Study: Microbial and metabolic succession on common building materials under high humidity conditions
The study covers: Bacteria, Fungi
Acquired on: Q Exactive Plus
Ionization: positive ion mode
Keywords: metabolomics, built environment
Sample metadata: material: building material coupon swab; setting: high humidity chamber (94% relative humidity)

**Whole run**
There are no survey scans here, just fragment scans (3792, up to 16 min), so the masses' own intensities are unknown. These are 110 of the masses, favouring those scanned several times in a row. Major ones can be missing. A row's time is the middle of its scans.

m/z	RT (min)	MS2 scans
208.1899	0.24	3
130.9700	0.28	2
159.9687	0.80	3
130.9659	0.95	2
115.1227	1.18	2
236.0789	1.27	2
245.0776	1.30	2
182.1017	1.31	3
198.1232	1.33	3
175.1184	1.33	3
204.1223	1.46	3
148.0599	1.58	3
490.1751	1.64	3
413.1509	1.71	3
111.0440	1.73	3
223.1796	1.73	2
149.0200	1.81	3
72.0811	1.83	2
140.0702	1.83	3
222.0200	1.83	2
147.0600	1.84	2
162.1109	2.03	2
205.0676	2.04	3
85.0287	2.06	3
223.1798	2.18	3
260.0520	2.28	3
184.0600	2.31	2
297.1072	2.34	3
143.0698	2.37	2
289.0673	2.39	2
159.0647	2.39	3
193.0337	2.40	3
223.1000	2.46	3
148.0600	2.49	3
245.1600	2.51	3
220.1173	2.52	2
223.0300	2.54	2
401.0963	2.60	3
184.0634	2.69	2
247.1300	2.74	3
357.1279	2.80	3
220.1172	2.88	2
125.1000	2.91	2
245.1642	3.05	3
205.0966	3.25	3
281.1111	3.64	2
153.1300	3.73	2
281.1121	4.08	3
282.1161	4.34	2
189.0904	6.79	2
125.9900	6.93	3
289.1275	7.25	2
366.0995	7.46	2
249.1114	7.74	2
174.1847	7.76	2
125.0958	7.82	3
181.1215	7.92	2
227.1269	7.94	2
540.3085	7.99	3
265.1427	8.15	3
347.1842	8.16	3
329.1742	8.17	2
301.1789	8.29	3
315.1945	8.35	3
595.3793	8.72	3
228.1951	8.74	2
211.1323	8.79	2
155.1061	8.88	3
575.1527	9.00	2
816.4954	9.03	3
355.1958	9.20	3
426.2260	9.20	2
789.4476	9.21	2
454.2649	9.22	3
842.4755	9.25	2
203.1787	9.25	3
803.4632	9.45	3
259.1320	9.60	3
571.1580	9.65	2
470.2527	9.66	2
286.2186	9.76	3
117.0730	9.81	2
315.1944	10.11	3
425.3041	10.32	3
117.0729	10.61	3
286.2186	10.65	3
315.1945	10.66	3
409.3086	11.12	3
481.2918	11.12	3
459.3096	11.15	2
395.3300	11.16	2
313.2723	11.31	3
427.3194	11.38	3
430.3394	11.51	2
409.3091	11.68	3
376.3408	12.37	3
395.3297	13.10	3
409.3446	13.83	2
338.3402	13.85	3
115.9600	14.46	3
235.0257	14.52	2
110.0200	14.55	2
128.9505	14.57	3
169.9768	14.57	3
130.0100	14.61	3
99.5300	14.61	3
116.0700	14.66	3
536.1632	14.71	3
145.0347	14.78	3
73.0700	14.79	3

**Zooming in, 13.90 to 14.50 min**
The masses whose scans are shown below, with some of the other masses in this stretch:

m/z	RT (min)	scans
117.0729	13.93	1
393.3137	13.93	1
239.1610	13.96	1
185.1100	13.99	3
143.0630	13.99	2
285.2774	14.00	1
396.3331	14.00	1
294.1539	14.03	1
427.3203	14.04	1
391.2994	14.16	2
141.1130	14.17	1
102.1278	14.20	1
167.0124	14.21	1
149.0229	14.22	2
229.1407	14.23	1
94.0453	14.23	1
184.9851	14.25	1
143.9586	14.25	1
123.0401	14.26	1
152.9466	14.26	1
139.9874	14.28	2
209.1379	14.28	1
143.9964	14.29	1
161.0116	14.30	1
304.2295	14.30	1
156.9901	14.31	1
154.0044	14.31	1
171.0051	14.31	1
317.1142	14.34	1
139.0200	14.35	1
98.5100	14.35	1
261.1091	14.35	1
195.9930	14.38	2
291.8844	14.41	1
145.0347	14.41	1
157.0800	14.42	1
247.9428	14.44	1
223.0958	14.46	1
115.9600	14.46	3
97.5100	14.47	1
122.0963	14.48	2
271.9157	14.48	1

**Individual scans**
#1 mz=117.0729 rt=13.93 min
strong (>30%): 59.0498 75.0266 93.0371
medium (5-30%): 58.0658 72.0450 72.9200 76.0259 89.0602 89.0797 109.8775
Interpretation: The ion is C6H13S+. A better scan would help confirm this. Much of the strong signal is not assigned to this ion.

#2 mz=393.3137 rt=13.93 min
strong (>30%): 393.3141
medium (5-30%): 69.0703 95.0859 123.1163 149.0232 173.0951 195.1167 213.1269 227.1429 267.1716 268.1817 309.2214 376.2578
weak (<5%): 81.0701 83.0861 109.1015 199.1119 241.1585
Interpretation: Tentative composition C28H41O+. Estimated probability 0.86.
Peak formulas, by exact mass: 393.3141: C28H41O+ precursor | 309.2214: C22H29O+ (C6H12 lost) | 268.1817: C19H24O+• | 241.1585: C17H21O+ (C11H20 lost) | 227.1429: C16H19O+ (C12H22 lost) | 213.1269: C15H17O+ (C13H24 lost) | 199.1119: C14H15O+ (C14H26 lost) | 195.1167: C15H15+ (C13H26O lost) | 173.0951: C12H13O+ | 123.1163: C9H15+ | 109.1015: C8H13+ | 95.0859: C7H11+ | 83.0861: C6H11+ | 81.0701: C6H9+ | 69.0703: C5H9+

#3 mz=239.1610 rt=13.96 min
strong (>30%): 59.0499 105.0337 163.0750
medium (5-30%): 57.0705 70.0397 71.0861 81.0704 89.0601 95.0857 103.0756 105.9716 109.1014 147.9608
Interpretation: Tentative composition C12H24NaO3+. The call may need more than this one scan.

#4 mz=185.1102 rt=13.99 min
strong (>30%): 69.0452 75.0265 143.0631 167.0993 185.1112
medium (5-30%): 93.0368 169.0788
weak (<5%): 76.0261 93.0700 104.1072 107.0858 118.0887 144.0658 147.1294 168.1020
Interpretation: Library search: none. Formula: undetermined. Mass differences fit H2O to 167.0993, C3H6 to 143.0631. Small ions: 69.0452 C3H5N2+.

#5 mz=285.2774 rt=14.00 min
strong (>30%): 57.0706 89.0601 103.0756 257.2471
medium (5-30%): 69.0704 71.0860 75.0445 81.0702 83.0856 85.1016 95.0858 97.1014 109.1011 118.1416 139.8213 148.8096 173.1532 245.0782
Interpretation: A weak lead: FA 16:0 ethyl ester, C18H36O2, [M+H]+. Estimated probability 0.63.
Peak formulas, by exact mass: 257.2471: C16H33O2+ (C2H4 lost) | 173.1532: C10H21O2+ (C8H16 lost) | 109.1011: C8H13+ | 103.0756: C5H11O2+ (C13H26 lost) | 97.1014: C7H13+ (C11H24O2 lost) | 95.0858: C7H11+ | 85.1016: C6H13+ | 83.0856: C6H11+ | 81.0702: C6H9+ | 75.0445: C3H7O2+ | 71.0860: C5H11+ | 69.0704: C5H9+ | 57.0706: C4H9+

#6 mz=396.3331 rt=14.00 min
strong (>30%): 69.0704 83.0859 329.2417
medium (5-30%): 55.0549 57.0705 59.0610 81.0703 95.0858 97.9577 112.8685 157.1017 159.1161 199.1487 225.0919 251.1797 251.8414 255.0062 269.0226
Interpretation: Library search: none. Formula: undetermined. Small ions: 159.1161 C12H15+, 157.1017 C12H13+, 95.0858 C7H11+, 83.0859 C6H11+, 81.0703 C6H9+, 69.0704 C5H9+, 59.0610 C2H7N2+, 57.0705 C4H9+.

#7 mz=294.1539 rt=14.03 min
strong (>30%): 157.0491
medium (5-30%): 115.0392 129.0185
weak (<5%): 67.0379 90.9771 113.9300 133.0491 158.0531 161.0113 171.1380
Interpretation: [M+NH4]+ of C12H20O7, probably Triethyl citrate, CCOC(=O)CC(O)(CC(=O)OCC)C(=O)OCC. Estimated probability 0.88.
Peak formulas, by exact mass: 157.0491: C7H9O4+ | 129.0185: C5H5O4+ | 115.0392: C5H7O3+ (C7H17NO4 lost)
Structure candidates for C12H20O7 [M+NH4]+, most likely first: Triethyl citrate, CCOC(=O)CC(O)(CC(=O)OCC)C(=O)OCC, p=88% | something else, p=12%

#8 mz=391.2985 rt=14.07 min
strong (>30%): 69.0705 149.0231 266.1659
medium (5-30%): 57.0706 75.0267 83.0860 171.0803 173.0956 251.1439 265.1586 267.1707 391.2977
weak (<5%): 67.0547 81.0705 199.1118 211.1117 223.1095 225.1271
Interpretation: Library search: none. Formula: undetermined. Small ions: 83.0860 C6H11+, 69.0705 C5H9+.

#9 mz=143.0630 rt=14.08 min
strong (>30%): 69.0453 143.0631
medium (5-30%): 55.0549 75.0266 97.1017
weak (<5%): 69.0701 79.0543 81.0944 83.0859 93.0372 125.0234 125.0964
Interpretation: Ion C6H11N2S+, likely [M+H]+ of C6H10N2S; structure open. A better scan would help confirm this. Estimated probability 0.81.
Peak formulas, by exact mass: 143.0631: C6H11N2S+ precursor | 83.0859: C6H11+ (N2S lost) | 79.0543: C6H7+ (H4N2S lost) | 75.0266: C3H7S+ (C3H4N2 lost) | 69.0701: C5H9+ (CH2N2S lost) | 69.0453: C3H5N2+ (C3H6S lost) | 55.0549: C4H7+ (C2H4N2S lost)
Structure candidates for C6H10N2S [M+H]+, most likely first: 3-imidazol-1-ylpropane-1-thiol, SCCCn1ccnc1, p=43% | 1-imidazol-1-ylpropane-2-thiol, CC(S)Cn1ccnc1, p=3% | something else, p=54%

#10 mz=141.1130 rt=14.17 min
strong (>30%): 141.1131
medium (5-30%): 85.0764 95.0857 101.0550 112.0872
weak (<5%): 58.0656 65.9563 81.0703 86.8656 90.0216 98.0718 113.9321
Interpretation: Tentatively Methenamine, C1N2CN3CN1CN(C2)C3 (C6H12N4, [M+H]+). Estimated probability 0.63. Class: Diazinanes.
Peak formulas, by exact mass: 141.1131: C6H13N4+ precursor | 112.0872: C5H10N3+ (CH3N lost) | 98.0718: C4H8N3+ (C2H5N lost) | 85.0764: C4H9N2+ (C2H4N2 lost) | 58.0656: C3H8N+ (C3H5N3 lost)
Structure candidates for C6H12N4 [M+H]+, most likely first: Methenamine, C1N2CN3CN1CN(C2)C3, p=63% | 1,3,5,7-tetrazatricyclo[5.1.1.13,5]decane, C1N2CN1CN1CN(C1)C2, p=19% | 1,3,6,8-tetrazatricyclo[4.3.1.03,8]decane, C1CN2CN3CN1CN2C3, p=4% | 1,2,3,4,5,6,7,8-octahydropyrazino[2,3-b]pyrazine, C1CNC2=C(N1)NCCN2, p=3% | something else, p=11%

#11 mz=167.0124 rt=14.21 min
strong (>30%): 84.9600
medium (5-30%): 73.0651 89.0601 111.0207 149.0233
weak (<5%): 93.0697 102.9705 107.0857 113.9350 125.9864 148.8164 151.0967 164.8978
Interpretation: Reads as inorganic or metal-containing ion. A better scan would help confirm this. Estimated probability 0.78.

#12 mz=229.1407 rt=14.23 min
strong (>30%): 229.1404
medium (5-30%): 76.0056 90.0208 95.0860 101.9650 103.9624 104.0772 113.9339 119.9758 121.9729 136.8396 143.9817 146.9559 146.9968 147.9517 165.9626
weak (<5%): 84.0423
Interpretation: Reads as inorganic or metal-containing ion. A better scan would help confirm this. Estimated probability 0.78.

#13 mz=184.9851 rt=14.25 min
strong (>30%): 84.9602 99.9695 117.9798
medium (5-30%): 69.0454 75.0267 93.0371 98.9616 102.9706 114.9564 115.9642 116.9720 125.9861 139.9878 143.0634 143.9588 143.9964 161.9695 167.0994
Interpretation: Reads as inorganic or metal-containing ion. Estimated probability 0.80.

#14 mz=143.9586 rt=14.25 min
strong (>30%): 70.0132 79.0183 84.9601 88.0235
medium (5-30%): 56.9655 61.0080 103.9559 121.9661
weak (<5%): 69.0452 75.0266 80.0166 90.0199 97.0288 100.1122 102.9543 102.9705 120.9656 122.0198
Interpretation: Reads as inorganic or metal-containing ion. A better scan would help confirm this. Estimated probability 0.78.

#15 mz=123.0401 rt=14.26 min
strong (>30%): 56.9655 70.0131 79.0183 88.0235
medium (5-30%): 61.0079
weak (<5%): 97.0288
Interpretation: Likely magnesium adduct ion: MgC4H7N2O+. Estimated probability 0.75.

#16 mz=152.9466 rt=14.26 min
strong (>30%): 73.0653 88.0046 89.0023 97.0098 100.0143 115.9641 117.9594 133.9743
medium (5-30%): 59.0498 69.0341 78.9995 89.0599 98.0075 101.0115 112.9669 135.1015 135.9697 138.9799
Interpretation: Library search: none. Formula: undetermined.

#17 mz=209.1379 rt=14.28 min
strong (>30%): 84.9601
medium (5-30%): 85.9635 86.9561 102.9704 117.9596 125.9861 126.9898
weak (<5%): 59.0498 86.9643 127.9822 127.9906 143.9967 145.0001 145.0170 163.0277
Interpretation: The ion is C9H21O5+. Much of the strong signal is not assigned to this ion.

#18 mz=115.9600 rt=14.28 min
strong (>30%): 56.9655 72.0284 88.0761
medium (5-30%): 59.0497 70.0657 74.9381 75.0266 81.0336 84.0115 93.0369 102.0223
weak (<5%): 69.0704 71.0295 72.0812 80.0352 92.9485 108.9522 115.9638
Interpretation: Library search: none. Formula: undetermined.

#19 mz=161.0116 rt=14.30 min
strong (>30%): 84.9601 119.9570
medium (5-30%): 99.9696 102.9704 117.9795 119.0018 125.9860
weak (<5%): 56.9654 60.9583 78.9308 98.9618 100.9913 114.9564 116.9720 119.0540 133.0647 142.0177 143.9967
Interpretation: Reads as inorganic or metal-containing ion. Estimated probability 0.80.

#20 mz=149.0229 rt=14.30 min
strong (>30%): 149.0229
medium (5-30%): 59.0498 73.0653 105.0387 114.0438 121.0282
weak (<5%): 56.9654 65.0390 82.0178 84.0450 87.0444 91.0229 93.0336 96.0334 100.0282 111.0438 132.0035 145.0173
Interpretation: The ion is C8H5O3+. Possibly formed in the source.

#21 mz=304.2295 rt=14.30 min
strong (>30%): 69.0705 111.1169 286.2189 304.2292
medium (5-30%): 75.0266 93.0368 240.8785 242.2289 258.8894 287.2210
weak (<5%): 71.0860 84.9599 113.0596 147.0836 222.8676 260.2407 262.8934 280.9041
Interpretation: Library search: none. Tentative formulas, best first: C16H34NO2S+, score 0.18. Mass differences fit H2O to 286.2189. Small ions: 111.1169 C8H15+.

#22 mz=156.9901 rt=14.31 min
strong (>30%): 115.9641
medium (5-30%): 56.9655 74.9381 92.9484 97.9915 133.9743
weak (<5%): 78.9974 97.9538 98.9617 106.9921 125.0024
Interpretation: Reads as inorganic or metal-containing ion. Estimated probability 0.80.

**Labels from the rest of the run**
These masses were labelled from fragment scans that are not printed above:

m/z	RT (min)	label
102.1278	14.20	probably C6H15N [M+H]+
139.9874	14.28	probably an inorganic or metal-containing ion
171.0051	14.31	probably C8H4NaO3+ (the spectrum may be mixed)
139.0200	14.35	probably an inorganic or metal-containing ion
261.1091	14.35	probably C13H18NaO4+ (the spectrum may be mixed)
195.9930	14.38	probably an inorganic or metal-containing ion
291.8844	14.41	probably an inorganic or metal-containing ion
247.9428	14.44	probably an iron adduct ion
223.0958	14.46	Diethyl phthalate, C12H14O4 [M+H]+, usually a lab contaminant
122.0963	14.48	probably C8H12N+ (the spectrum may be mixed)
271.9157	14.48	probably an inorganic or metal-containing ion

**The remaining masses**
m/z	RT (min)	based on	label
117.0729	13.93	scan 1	probably C6H13S+ (the spectrum may be mixed)
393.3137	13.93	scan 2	tentatively C28H41O+
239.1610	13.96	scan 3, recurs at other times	tentatively C12H24NaO3+ (perhaps background, or a peak's tail)
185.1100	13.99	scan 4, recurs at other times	no label (perhaps background, or a peak's tail)
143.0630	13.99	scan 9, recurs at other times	probably C6H10N2S [M+H]+ (perhaps background, or a peak's tail)
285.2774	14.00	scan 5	tentatively FA 16:0 ethyl ester, C18H36O2 [M+H]+
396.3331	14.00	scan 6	no label
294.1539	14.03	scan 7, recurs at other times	likely Triethyl citrate, C12H20O7 [M+NH4]+, usually a lab contaminant (perhaps background, or a peak's tail)
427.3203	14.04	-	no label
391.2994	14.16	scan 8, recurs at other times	no label (perhaps background, or a peak's tail)
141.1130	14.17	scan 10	tentatively Methenamine, C6H12N4 [M+H]+, usually a lab contaminant
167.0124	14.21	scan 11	probably an inorganic or metal-containing ion
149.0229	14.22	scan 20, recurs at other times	probably C8H5O3+ (perhaps background, or a peak's tail)
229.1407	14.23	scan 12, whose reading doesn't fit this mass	no label
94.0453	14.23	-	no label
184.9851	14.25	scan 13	probably an inorganic or metal-containing ion
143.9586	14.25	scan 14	probably an inorganic or metal-containing ion
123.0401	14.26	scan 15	probably a magnesium adduct ion
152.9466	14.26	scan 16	no label
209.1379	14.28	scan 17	probably C9H21O5+ (the spectrum may be mixed)
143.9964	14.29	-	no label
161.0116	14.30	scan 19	probably an inorganic or metal-containing ion
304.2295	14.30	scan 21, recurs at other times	no label (perhaps background, or a peak's tail)
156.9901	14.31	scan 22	probably an inorganic or metal-containing ion
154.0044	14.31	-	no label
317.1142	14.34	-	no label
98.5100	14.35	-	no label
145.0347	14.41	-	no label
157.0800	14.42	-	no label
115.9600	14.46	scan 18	no label
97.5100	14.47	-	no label